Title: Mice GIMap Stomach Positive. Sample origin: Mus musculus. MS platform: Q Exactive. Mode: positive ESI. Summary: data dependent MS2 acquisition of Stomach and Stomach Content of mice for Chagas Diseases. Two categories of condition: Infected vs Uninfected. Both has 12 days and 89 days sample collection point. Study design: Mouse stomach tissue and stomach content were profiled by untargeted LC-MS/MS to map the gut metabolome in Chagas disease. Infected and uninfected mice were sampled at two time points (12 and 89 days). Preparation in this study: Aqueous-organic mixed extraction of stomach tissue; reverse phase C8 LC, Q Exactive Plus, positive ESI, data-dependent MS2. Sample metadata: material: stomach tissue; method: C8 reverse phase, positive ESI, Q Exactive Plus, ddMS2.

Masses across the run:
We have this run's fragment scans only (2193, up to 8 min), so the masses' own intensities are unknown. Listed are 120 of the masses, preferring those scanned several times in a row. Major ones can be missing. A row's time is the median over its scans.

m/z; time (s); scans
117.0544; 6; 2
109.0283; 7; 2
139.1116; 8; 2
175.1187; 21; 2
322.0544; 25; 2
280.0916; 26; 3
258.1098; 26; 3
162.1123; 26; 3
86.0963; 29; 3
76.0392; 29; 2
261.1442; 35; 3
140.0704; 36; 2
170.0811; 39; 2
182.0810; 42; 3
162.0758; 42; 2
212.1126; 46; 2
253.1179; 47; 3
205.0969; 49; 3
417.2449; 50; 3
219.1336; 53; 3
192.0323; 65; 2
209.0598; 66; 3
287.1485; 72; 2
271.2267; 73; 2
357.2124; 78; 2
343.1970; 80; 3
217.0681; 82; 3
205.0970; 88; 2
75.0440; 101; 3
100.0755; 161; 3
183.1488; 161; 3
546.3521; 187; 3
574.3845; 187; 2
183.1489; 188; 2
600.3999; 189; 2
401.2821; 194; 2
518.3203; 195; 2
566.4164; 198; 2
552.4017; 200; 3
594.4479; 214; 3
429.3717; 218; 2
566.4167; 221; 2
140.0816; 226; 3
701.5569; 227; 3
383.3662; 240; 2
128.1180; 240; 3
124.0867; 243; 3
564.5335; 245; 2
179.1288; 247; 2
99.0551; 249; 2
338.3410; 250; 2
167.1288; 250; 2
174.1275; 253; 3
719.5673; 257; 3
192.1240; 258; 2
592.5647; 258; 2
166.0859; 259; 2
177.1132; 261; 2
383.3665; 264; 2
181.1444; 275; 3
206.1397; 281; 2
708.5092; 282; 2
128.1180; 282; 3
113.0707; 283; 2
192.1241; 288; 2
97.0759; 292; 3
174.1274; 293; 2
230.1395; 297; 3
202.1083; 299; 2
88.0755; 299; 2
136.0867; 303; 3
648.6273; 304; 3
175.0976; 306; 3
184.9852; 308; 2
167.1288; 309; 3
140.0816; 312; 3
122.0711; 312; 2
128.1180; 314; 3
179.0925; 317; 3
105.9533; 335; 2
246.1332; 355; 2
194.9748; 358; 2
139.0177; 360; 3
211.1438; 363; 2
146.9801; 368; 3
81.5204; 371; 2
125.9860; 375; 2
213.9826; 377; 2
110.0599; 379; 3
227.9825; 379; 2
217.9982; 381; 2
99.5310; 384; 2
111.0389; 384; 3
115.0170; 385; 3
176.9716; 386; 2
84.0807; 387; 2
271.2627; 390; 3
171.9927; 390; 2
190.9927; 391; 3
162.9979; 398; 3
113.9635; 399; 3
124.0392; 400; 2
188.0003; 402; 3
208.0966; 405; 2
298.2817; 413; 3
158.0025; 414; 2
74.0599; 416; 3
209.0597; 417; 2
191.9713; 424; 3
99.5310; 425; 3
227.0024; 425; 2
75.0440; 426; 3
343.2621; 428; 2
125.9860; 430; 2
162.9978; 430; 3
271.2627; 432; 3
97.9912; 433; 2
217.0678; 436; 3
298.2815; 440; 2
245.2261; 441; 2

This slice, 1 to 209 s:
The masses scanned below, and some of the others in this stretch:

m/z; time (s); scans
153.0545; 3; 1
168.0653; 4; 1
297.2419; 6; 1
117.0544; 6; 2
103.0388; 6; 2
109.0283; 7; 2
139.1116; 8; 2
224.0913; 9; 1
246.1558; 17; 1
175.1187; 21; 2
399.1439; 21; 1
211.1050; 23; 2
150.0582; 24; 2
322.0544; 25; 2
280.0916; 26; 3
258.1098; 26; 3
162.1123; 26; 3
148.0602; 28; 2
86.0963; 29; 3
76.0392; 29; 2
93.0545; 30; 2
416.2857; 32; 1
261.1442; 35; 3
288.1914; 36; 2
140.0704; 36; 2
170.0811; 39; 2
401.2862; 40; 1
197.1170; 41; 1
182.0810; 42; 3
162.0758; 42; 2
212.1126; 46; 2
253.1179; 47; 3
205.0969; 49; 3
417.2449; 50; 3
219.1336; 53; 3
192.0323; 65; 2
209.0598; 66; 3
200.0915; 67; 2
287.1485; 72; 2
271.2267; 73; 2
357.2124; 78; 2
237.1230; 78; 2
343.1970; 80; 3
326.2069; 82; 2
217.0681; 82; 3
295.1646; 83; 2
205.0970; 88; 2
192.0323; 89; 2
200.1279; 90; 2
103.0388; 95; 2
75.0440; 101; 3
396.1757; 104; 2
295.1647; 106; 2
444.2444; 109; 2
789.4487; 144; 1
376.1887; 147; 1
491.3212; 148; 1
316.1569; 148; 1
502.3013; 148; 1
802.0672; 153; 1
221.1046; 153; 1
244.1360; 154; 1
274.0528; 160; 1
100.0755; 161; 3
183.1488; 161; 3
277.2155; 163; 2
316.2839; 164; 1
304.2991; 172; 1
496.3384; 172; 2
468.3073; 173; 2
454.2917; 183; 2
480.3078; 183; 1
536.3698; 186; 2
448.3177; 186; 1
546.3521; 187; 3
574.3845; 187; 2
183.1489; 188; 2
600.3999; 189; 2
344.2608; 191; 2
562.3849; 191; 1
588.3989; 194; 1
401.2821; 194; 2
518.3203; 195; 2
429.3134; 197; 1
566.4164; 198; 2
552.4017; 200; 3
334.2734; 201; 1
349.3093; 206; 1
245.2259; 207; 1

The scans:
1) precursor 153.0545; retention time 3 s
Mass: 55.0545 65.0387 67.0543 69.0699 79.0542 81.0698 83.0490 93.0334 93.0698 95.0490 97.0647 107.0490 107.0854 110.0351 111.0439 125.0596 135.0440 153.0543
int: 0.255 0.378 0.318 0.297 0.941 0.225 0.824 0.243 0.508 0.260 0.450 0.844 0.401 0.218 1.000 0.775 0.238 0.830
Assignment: Ion formula C8H9O3+; adduct and structure open. Confidence 1.00.

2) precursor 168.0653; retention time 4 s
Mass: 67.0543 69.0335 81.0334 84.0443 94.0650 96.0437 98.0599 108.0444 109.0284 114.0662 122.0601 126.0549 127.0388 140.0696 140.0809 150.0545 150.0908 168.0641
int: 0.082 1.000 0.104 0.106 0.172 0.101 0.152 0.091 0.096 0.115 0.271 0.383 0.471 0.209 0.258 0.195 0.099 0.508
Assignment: Ion formula C8H10NO3+; adduct and structure open. Confidence 0.99.

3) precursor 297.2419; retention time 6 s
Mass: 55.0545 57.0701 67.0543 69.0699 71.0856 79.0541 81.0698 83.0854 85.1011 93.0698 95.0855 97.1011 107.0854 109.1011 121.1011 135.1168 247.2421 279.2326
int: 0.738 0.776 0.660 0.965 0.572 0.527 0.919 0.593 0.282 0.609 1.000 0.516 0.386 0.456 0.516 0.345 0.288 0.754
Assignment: C18H32O3, seen as [M+H]+: FA 18:2;O. The places of the oxygens and of any double bond are not determined. Compound class: fatty acid.

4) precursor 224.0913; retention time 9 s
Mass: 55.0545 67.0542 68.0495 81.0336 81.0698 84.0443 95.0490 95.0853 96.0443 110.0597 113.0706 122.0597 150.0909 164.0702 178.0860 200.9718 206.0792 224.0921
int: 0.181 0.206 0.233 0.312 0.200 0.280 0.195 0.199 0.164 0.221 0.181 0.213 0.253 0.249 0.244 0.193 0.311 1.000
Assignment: Ion formula C11H14NO4+; adduct and structure open. Confidence 0.99.

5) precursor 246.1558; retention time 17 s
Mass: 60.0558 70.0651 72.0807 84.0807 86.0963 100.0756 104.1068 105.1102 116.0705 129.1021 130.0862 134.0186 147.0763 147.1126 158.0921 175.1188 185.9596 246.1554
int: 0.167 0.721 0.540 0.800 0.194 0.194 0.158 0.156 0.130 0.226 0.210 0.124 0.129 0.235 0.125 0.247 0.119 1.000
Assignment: Ion C9H20N5O3+, likely [M+H]+ of C9H19N5O3; structure open. Confidence 0.94. Class: Carboxylic acids and derivatives.
Ranked candidates for C9H19N5O3 [M+H]+:
- 22% alanylarginine, CC(N)C(=O)NC(CCCN=C(N)N)C(=O)O
- 13% Arginylalanine, CC(NC(=O)C(N)CCCNC(=N)N)C(=O)O
- 65% not listed

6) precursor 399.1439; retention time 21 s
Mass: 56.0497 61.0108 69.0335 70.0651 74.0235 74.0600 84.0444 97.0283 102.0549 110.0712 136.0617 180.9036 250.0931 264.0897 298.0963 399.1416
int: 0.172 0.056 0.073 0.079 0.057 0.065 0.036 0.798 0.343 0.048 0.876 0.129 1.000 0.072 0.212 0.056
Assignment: Level 2: S-adenosyl-L-methionine | C15H23N6O5S | [M]+ | C[S+](CCC(N)C(=O)O)CC1OC(n2cnc3c(N)ncnc32)C(O)C1O No standard was run, so an isomer is possible. Compound class: Nucleosides, nucleotides, and analogues / 5-deoxyribonucleosides.

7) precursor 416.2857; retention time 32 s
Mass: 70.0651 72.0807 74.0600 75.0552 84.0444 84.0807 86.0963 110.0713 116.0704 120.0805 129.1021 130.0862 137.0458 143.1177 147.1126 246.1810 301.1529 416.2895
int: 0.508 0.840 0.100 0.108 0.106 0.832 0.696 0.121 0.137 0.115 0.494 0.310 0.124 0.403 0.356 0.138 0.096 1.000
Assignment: Small ions: 129.1021 C6H13N2O+, 86.0963 C5H12N+, 84.0807 C5H10N+, 72.0807 C4H10N+, 70.0651 C4H8N+. Often a marker: 86.0963 (leucine or isoleucine immonium), 84.0807 (lysine or pipecolate immonium), 70.0651 (proline immonium); isomers are possible. Candidate ion formulas, none certain: C19H38N5O5+, score 0.45. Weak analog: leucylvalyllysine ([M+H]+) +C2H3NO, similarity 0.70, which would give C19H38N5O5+.

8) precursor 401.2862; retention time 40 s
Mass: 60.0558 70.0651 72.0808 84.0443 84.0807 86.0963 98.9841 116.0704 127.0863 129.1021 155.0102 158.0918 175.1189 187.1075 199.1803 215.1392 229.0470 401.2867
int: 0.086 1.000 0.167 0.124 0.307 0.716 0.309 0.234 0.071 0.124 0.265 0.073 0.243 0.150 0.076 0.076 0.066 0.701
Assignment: [M+H]+ of C18H36N6O4; a weak lead is Ile-Arg-Leu, CCC(C)C(N)C(=O)NC(CCCN=C(N)N)C(=O)NC(CC(C)C)C(=O)O or something close to it. Confidence 0.52. Class: Polypeptides.

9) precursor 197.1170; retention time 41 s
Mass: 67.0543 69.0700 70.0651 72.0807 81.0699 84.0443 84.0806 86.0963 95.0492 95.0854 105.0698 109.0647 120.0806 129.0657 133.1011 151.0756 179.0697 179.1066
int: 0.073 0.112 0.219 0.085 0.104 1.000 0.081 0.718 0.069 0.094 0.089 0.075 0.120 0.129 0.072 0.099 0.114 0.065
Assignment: Small ions: 129.0657 C5H9N2O2+, 120.0806 C8H10N+, 86.0963 C5H12N+, 81.0699 C6H9+, 69.0700 C5H9+. Often a marker: 86.0963 (leucine or isoleucine immonium); isomers are possible.

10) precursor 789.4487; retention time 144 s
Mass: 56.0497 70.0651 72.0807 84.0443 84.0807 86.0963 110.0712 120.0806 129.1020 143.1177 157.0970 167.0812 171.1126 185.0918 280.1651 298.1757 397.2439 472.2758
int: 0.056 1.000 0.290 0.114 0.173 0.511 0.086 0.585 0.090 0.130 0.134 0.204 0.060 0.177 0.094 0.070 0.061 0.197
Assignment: Ion C38H61N8O10+, likely [M+H]+ of C38H60N8O10; structure open. Confidence 0.96. Class: Polypeptides.

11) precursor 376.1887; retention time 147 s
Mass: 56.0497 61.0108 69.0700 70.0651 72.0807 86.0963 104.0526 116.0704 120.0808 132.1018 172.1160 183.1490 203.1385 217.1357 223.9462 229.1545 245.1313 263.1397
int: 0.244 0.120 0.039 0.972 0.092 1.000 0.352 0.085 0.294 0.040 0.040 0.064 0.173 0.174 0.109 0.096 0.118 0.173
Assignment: Ion C16H30N3O5S+, likely [M+H]+ of C16H29N3O5S; structure open. Confidence 0.98. Class: Carboxylic acids and derivatives.
Ranked candidates for C16H29N3O5S [M+H]+:
- 17% CCC(C)C(NC(=O)C(CCSC)NC(C)=O)C(=O)NC(C)C(=O)O (in silico)
- 83% not listed

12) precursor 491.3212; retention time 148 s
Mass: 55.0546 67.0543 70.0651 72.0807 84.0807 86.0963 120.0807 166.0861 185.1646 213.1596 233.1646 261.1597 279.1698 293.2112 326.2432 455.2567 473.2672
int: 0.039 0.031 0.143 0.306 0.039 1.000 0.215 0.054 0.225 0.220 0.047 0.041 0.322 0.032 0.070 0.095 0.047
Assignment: [M+H]+ of C26H42N4O5; a weak lead is CC(C)CC(N)C(=O)NC(CC(C)C)C(=O)NC(C(=O)NC(Cc1ccccc1)C(=O)O)C(C)C or something close to it. Confidence 0.53. Class: Polypeptides.

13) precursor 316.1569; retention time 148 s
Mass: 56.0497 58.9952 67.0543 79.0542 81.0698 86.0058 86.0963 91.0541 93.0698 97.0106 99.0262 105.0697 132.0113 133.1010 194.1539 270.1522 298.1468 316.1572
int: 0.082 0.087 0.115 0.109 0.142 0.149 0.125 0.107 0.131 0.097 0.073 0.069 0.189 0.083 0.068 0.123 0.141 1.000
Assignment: Ion C15H26NO4S+, likely [M+H]+ of C15H25NO4S; structure open. Confidence 0.76. Class: Carboxylic acids and derivatives.
Ranked candidates for C15H25NO4S [M+H]+:
- 13% O=C(O)CCCCCCC=CCCC1NC(C(=O)O)CS1 (in silico)
- 87% not listed

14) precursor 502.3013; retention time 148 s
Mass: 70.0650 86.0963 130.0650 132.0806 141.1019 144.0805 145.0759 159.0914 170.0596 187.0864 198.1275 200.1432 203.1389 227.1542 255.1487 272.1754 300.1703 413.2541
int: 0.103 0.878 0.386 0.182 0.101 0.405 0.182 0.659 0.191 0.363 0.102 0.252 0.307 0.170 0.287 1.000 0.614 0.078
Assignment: Ion C26H40N5O5+, likely [M+H]+ of C26H39N5O5; structure open. Confidence 0.99. Class: Polypeptides.
Ranked candidates for C26H39N5O5 [M+H]+:
- 7% CCC(C)C(NC(=O)C(N)Cc1c[nH]c2ccccc12)C(=O)NC(CC(C)C)C(=O)NC(C)C(=O)O (in silico)
- 4% CCC(C)C(NC(=O)C(N)Cc1c[nH]c2ccccc12)C(=O)NC(C(=O)NC(C)C(=O)O)C(C)CC (in silico)
- 89% not listed

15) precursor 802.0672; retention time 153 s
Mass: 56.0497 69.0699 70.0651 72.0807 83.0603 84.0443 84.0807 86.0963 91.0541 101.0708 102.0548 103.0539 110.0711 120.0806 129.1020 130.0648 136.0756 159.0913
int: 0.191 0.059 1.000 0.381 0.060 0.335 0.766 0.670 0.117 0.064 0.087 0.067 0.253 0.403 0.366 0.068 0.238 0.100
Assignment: Small ions: 120.0806 C8H10N+, 86.0963 C5H12N+, 84.0807 C5H10N+, 72.0807 C4H10N+, 70.0651 C4H8N+. Often a marker: 120.0806 (phenylalanine immonium), 86.0963 (leucine or isoleucine immonium), 84.0807 (lysine or pipecolate immonium); isomers are possible.

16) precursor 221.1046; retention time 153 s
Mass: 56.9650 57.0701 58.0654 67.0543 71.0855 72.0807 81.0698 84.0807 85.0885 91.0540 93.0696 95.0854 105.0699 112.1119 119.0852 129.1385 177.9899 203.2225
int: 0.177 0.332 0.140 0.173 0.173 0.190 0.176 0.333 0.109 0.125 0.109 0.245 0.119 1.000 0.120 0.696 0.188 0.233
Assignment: Tentative composition C10H18KN2O+. Another ion of the same compound would help confirm this. Confidence 0.90.

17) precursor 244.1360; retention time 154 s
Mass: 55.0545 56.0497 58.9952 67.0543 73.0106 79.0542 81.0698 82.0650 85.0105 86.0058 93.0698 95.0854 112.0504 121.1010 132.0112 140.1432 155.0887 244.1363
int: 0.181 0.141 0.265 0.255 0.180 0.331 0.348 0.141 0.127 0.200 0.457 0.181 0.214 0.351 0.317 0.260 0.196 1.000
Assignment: Ion formula C12H22NO2S+; adduct and structure open. Confidence 0.98. Class: Carboxylic acids and derivatives.

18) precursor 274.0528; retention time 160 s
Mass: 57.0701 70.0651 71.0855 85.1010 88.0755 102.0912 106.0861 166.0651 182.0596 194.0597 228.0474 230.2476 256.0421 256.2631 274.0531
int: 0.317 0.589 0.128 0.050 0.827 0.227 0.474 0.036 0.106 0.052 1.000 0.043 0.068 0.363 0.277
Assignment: Precursor loses CH2O2 to 228.0474. Ion formula C14H12NO3S+; adduct and structure open. A better scan would help confirm this.

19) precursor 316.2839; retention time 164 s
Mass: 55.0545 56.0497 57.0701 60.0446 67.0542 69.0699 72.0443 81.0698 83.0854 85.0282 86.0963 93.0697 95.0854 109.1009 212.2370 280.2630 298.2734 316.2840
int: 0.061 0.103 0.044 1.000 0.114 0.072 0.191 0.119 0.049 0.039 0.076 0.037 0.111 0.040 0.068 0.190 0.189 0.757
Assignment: Level 3: related to Cer 20:0;O3, with -C2H4O (-44.0262 Da). That gives C18H37NO3 ([M+H]+). Treat the relationship as a lead only.

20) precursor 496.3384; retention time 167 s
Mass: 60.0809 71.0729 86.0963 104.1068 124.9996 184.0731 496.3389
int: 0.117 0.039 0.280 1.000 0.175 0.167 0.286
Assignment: [M]+ of LPC 16:0, C24H51NO7P; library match, given at the level the spectrum supports. Branching and the place of the chain on the backbone are not determined. Belongs to lysophosphatidylcholine.

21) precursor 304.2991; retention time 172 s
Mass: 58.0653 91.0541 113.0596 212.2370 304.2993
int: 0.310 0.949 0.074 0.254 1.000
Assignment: Ion formula C21H38N+; adduct and structure open. Confidence 1.00. Class: Benzene and substituted derivatives.

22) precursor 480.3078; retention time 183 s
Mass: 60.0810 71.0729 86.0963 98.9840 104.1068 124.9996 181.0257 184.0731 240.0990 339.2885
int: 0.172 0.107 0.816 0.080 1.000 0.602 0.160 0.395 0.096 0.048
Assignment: Level 3: LPC 15:1 | C23H46NO7P | [M+H]+.

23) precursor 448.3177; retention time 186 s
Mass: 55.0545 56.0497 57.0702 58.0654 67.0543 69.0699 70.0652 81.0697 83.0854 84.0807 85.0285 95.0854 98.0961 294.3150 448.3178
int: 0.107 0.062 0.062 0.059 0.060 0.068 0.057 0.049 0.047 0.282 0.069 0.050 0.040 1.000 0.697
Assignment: A weak lead: LPE O-18:1, C23H48NO6P, [M+H-H2O]+. Another ion of the same compound would help confirm this. Confidence 0.55.

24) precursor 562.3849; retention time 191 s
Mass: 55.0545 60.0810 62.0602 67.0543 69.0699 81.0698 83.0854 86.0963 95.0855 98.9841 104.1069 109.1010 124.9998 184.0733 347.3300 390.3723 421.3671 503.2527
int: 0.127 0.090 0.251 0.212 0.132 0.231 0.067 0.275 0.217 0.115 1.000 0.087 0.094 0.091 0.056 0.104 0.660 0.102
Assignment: Ion formula C29H57NO7P+; adduct and structure open. Confidence 0.92. Class: Glycerophospholipids.

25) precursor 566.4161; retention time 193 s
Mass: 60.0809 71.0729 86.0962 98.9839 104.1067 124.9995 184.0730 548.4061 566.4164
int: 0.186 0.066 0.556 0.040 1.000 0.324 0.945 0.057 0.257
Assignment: LPC 21:0, C29H60NO7P, [M+H]+; lysophosphatidylcholine by its class-specific fragments.

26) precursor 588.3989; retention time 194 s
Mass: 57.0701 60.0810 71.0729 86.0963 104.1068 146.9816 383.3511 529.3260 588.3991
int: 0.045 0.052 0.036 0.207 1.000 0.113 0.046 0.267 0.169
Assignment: Appears at about the same time as scan 25, and the two masses fit one molecule, C29H60NO7P, as [M+H]+ there and [M+Na]+ here. Precursor loses C3H9N to 529.3260. A weak lead: LPC 21:0, C29H60NO7P, [M+Na]+. Confidence 0.68.

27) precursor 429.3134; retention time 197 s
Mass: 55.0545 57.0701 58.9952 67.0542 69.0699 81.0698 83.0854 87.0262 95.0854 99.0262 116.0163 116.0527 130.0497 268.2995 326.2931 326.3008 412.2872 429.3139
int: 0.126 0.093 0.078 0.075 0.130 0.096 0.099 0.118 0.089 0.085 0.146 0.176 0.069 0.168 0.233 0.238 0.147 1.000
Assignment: Tentative composition C23H45N2O3S+. Confidence 0.58.
Ranked candidates for C23H44N2O3S [M+H]+:
- 12% CCCCCCCCCCCCCCCCCC1NC(C(=O)NCC(=O)O)CS1 (in silico)
- 88% not listed

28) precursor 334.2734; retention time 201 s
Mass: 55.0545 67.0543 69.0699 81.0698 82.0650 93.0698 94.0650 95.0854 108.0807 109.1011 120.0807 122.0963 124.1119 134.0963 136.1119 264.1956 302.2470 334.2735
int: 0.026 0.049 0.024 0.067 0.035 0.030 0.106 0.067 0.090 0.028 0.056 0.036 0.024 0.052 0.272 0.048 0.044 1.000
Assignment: Ion formula C21H36NO2+; adduct and structure open. Confidence 0.98.

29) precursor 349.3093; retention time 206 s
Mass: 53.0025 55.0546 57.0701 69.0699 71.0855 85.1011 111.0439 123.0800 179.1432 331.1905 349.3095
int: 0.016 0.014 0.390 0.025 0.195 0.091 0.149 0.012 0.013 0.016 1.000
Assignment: Ion formula C23H41O2+; adduct and structure open. Confidence 1.00.

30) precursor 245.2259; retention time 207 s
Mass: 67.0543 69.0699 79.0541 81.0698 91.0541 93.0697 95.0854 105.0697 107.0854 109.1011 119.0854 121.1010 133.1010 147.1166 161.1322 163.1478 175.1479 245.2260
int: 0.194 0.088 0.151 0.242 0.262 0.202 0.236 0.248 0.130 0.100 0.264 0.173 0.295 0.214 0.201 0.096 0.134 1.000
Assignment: Formula only (level 4): ion C18H29+; adduct uncertain.

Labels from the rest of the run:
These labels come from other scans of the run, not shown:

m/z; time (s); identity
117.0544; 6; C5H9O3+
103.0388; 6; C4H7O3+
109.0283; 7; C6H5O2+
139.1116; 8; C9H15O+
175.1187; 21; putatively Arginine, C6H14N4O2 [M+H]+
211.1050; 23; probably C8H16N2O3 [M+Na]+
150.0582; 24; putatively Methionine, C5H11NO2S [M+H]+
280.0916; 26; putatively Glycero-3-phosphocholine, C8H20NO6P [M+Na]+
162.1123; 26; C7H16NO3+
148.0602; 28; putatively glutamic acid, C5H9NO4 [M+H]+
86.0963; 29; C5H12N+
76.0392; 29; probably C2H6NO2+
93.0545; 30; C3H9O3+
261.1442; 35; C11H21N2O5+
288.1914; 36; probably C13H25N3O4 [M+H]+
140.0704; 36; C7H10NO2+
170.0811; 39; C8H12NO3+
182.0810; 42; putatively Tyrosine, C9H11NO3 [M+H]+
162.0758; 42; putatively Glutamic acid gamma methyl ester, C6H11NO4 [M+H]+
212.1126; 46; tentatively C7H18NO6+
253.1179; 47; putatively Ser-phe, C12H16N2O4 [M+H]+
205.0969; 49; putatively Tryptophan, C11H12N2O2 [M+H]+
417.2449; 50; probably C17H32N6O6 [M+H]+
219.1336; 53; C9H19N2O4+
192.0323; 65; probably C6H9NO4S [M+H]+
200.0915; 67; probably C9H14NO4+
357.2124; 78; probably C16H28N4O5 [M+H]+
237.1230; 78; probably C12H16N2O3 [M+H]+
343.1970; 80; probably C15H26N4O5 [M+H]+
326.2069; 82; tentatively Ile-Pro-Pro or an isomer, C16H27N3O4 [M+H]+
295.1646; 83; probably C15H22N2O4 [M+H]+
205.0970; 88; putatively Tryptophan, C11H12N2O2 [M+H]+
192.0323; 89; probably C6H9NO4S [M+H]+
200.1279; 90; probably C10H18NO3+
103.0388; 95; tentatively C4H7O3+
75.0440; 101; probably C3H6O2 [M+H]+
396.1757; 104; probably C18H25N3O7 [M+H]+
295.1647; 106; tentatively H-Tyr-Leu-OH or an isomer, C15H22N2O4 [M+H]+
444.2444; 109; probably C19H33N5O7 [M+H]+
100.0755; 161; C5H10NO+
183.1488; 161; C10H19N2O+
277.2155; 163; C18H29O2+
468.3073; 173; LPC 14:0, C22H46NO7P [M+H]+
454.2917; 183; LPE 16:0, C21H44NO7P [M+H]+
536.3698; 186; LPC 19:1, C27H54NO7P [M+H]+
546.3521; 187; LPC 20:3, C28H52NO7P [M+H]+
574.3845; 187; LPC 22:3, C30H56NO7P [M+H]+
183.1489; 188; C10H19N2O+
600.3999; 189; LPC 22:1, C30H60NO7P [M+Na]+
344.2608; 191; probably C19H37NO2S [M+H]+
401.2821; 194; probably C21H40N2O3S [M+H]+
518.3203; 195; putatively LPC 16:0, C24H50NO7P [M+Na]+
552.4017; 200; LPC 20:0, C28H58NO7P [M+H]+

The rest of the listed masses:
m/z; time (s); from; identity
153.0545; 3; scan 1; C8H9O3+
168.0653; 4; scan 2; C8H10NO3+
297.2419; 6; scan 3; putatively FA 18:2;O, C18H32O3 [M+H]+
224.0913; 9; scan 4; C11H14NO4+
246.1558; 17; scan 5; probably C9H19N5O3 [M+H]+
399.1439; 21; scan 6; putatively S-adenosyl-L-methionine, C15H23N6O5S [M]+
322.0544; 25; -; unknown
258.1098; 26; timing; probably [M+H]+ of the molecule that gives 280.0916 (putatively Glycero-3-phosphocholine)
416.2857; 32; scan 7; unknown
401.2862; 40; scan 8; tentatively Ile-Arg-Leu or an isomer, C18H36N6O4 [M+H]+
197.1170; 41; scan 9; unknown
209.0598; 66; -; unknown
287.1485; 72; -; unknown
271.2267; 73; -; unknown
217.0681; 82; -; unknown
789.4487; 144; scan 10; probably C38H60N8O10 [M+H]+
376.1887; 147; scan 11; probably C16H29N3O5S [M+H]+
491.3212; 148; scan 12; tentatively CC(C)CC(N)C(=O)NC(CC(C)C)C(=O)NC(C(=O)NC(Cc1ccccc1)C(=O)O)C(C)C or an isomer, C26H42N4O5 [M+H]+
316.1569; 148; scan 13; probably C15H25NO4S [M+H]+
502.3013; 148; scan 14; probably C26H39N5O5 [M+H]+
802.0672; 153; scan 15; unknown
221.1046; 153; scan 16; tentatively C10H18KN2O+
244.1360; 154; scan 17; C12H22NO2S+
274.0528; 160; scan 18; probably C14H12NO3S+
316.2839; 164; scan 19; probably C18H37NO3 [M+H]+
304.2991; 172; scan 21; C21H38N+
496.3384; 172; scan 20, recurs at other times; putatively LPC 16:0, C24H51NO7P [M]+ (perhaps background, or a peak's tail)
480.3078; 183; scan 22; LPC 15:1, C23H46NO7P [M+H]+
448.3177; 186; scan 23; tentatively LPE O-18:1, C23H48NO6P [M+H-H2O]+
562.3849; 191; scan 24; C29H57NO7P+
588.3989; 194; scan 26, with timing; probably [M+Na]+ of the molecule that gives 566.4164 (LPC 21:0)
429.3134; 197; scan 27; tentatively C23H45N2O3S+
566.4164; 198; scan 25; LPC 21:0, C29H60NO7P [M+H]+
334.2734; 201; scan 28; C21H36NO2+
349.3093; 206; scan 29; C23H41O2+
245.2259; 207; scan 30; C18H29+

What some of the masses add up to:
- At 26 s, 2 masses probably come from one molecule, putatively Glycero-3-phosphocholine (C8H20NO6P): 280.0916 [M+Na]+ and 258.1098 [M+H]+.
- At 198 s, 2 masses probably come from one molecule, LPC 21:0 (C29H60NO7P): 566.4164 [M+H]+ and 588.3989 [M+Na]+.